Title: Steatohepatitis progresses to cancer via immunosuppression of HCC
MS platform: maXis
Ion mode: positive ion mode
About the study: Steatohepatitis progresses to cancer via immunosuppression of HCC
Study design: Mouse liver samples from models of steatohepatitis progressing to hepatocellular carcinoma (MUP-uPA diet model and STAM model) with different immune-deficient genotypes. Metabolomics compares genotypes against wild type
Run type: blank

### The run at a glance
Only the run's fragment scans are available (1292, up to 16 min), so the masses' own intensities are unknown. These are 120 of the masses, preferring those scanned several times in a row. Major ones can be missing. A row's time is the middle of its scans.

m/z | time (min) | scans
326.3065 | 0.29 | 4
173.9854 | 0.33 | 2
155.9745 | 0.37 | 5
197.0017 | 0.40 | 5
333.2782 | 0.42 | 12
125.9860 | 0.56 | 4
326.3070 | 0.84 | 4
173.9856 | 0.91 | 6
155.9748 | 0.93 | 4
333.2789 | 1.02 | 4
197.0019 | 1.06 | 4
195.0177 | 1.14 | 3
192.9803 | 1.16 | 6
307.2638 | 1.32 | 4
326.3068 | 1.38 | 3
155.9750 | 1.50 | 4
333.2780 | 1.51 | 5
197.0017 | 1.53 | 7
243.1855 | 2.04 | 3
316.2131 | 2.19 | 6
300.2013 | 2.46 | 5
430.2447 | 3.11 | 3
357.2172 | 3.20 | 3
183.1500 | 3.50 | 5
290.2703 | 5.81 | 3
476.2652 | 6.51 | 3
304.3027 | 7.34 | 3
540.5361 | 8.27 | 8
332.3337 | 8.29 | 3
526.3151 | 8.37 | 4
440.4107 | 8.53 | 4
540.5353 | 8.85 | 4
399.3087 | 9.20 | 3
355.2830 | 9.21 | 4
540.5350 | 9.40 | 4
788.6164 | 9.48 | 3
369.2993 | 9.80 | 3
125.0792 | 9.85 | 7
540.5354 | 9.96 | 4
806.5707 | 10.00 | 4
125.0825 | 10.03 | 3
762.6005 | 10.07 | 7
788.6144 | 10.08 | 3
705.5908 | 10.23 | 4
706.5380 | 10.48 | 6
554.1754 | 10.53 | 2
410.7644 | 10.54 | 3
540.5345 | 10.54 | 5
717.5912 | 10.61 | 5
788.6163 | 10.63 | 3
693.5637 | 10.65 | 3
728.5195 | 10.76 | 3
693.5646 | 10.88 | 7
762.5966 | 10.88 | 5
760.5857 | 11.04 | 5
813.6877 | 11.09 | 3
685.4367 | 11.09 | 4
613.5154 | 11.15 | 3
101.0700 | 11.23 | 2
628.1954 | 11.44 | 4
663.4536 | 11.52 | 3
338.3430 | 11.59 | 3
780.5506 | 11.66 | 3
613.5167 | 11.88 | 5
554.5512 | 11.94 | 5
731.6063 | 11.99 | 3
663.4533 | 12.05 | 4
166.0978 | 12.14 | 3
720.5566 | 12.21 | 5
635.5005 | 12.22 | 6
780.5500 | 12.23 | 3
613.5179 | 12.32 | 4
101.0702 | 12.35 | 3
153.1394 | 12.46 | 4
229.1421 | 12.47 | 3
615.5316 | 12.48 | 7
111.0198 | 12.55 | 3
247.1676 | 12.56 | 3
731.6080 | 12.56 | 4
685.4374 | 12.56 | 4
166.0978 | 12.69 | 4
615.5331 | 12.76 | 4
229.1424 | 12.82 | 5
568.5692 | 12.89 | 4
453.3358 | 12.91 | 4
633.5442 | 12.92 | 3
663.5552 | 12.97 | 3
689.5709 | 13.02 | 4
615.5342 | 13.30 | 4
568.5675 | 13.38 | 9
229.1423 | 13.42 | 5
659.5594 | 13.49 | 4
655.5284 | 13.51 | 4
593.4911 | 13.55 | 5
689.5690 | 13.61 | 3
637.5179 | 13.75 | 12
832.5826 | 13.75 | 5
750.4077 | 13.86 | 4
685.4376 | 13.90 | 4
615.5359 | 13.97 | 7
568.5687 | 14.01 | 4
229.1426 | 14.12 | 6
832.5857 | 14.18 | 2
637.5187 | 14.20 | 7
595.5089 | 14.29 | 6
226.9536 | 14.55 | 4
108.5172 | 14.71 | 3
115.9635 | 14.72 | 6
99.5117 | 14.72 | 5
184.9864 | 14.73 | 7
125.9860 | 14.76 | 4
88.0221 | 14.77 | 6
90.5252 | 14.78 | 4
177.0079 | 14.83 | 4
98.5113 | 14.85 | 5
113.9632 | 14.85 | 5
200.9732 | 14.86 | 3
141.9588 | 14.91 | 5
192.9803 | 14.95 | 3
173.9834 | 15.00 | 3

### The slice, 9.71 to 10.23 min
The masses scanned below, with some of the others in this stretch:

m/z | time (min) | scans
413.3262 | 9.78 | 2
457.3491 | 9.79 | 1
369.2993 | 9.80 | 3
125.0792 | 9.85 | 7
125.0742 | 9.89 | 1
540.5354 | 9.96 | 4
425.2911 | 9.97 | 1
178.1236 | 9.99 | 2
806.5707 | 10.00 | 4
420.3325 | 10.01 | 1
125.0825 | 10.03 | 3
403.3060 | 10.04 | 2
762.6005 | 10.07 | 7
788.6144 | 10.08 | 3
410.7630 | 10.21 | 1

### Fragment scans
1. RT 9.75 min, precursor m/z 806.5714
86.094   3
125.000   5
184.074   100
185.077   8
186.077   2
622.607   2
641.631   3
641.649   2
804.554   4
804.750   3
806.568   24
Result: phosphatidylcholine; PC 38:6; C46H80NO8P; [M+H]+.
Assigned peaks: 125.000 = C2H6O4P+ | 806.568 = C46H81NO8P+ precursor

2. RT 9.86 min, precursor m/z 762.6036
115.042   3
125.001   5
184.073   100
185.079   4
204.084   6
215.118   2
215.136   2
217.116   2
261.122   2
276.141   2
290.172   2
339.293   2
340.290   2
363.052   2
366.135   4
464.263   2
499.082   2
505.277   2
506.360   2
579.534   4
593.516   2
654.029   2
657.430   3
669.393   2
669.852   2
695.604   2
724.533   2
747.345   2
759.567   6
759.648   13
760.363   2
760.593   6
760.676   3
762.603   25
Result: Fragments are those of a phosphatidylcholine. Mass fits PC 34:0, C42H84NO8P, as [M+H]+.
Assigned peaks: 125.001 = C2H6O4P+ | 184.073 = C5H15NO4P+ | 579.534 = C37H71O4+ (loss of C5H14NO4P) | 762.603 = C42H85NO8P+ precursor

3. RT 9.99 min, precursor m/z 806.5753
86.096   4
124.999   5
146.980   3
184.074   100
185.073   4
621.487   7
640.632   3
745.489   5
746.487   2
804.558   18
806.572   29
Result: Appears at about the same time as scan 2, and the two masses fit one molecule, C42H84NO8P, as [M+H]+ there and [M+2Na-H]+ here. Going by this scan only: Likely formula C46H80NO8P ([M+H]+, ion C46H81NO8P+). (p = 0.91). Likely class: Glycerophospholipids.
Assigned peaks: 86.096 = C5H12N+ | 124.999 = C2H6O4P+ | 806.572 = C46H81NO8P+ precursor

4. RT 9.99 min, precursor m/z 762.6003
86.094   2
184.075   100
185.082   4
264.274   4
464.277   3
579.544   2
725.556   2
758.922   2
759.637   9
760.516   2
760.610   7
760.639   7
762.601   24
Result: Fragments are those of a phosphatidylcholine. Mass fits PC 34:0, C42H84NO8P, as [M+H]+.
Assigned peaks: 185.082 = C9H13O4+ | 762.601 = C42H85NO8P+ precursor

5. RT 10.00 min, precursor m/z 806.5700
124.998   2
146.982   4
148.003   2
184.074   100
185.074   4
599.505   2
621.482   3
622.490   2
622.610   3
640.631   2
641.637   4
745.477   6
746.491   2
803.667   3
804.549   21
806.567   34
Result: Comes out with scan 2, and together they fit one molecule, C42H84NO8P, as [M+H]+ there and [M+2Na-H]+ here. Without that clue: Likely formula C46H80NO8P ([M+H]+, ion C46H81NO8P+). (p = 0.92) Likely class: Glycerophospholipids.

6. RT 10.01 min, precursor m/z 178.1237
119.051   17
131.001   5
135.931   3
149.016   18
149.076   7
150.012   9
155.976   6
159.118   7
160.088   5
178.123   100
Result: Ion formula C11H16NO+; adduct and structure open. A better scan would help confirm this.

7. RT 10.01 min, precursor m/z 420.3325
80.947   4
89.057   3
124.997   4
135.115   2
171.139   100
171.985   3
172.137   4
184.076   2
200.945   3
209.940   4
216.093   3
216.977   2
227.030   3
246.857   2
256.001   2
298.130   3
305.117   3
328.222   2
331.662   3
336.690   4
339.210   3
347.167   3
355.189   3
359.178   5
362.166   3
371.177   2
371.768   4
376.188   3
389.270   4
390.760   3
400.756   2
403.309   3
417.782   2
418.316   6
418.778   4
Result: [M+NH4]+ of C22H42O6; probably Triethylene glycol bis(2-ethylhexanoate), CCCCC(CC)C(=O)OCCOCCOCCOC(=O)C(CC)CCCC or a near isomer. (p = 0.75).
Candidates for C22H42O6 [M+NH4]+, with the chance of each: Triethylene glycol bis(2-ethylhexanoate), CCCCC(CC)C(=O)OCCOCCOCCOC(=O)C(CC)CCCC (0.43) | 2-[2-(2-octanoyloxyethoxy)ethoxy]ethyl octanoate, CCCCCCCC(=O)OCCOCCOCCOC(=O)CCCCCCC (0.04) | not listed (0.53)
Assigned peaks: 171.139 = C10H19O2+

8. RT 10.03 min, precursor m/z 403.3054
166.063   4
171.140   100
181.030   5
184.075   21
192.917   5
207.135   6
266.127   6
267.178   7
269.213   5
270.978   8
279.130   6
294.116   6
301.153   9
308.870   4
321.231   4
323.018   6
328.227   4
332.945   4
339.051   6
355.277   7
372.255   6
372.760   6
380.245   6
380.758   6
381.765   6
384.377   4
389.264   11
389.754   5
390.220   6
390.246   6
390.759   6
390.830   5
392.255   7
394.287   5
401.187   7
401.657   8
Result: Elutes with scan 7, and the two masses fit one molecule, C22H42O6, as [M+NH4]+ there and [M+H]+ here. The ion is then C22H43O6+.

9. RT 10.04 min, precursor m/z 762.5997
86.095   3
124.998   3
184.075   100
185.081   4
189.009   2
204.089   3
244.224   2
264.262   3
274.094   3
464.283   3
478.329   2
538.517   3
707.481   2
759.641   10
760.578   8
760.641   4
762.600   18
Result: Level 3: PC 34:0 | C42H84NO8P | [M+H]+.

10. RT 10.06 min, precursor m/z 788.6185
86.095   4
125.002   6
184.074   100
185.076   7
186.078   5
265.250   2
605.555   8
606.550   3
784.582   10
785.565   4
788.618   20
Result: Fragments are those of a phosphatidylcholine. Mass fits PC 36:1, C44H86NO8P, as [M+H]+.
Assigned peaks: 605.555 = C39H73O4+ (loss of C5H14NO4P) | 788.618 = C44H87NO8P+ precursor

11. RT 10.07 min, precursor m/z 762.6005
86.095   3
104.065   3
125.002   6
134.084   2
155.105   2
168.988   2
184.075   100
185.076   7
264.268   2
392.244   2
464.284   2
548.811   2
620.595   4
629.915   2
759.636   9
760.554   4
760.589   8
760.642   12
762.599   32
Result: Lipid: PC 34:0 (C42H84NO8P, [M+H]+).

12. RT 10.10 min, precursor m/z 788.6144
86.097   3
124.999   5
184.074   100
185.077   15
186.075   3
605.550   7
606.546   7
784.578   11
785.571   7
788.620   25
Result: PC 36:1, C44H86NO8P, [M+H]+; phosphatidylcholine by its class-specific fragments. Only the total of carbons and double bonds is known.
Assigned peaks: 124.999 = C2H6O4P+ | 605.550 = C39H73O4+ (loss of C5H14NO4P) | 606.546 = C38H72NO4+ (loss of C6H15O4P) | 788.620 = C44H87NO8P+ precursor

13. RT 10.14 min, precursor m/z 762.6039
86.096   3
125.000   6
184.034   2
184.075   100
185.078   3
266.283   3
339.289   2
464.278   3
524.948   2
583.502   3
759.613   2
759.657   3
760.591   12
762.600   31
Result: Fragments are those of a phosphatidylcholine. Mass fits PC 34:0, C42H84NO8P, as [M+H]+.
Assigned peaks: 125.000 = C2H6O4P+ | 762.600 = C42H85NO8P+ precursor

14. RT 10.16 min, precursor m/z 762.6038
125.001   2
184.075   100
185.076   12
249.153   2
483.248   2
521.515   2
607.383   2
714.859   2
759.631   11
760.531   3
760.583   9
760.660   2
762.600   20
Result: Fragments are those of a phosphatidylcholine. Mass fits PC 34:0, C42H84NO8P, as [M+H]+.

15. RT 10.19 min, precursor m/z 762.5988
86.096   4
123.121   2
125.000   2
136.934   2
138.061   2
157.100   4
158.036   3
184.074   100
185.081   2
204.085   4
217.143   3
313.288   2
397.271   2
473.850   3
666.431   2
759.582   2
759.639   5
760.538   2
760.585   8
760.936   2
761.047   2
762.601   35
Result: Level 3: PC 34:0 | C42H84NO8P | [M+H]+.
Assigned peaks: 86.096 = C5H12N+ | 157.100 = C12H13+ | 204.085 = C8H14NO5+ | 762.601 = C42H85NO8P+ precursor

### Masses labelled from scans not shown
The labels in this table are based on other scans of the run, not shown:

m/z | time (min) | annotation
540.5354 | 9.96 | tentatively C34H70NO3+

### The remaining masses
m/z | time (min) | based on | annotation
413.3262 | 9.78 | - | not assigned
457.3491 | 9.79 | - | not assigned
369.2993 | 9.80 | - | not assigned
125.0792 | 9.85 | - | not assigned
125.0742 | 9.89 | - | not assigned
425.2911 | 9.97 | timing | probably [M+Na]+ of the molecule that gives 420.3325 (likely Triethylene glycol bis(2-ethylhexanoate) or an isomer), usually a lab contaminant
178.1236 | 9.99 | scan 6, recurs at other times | probably C11H16NO+ (perhaps background, or a peak's tail)
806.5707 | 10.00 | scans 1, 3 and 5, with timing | PC 38:6, C46H80NO8P [M+H]+, though it may just be [M+2Na-H]+ of the molecule that gives 762.6005 (PC 34:0)
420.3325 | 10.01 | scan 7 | likely Triethylene glycol bis(2-ethylhexanoate) or an isomer, C22H42O6 [M+NH4]+, usually a lab contaminant
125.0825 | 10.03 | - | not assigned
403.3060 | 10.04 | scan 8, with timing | probably [M+H]+ of the molecule that gives 420.3325 (likely Triethylene glycol bis(2-ethylhexanoate) or an isomer), usually a lab contaminant
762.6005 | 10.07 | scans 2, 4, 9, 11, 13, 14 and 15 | PC 34:0, C42H84NO8P [M+H]+
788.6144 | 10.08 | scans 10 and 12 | PC 36:1, C44H86NO8P [M+H]+
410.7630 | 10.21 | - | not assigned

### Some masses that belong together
- At 10.01 min, 3 masses probably come from one molecule, likely Triethylene glycol bis(2-ethylhexanoate) or an isomer (C22H42O6), usually a lab contaminant: 420.3325 [M+NH4]+, 403.3060 [M+H]+ and 425.2911 [M+Na]+.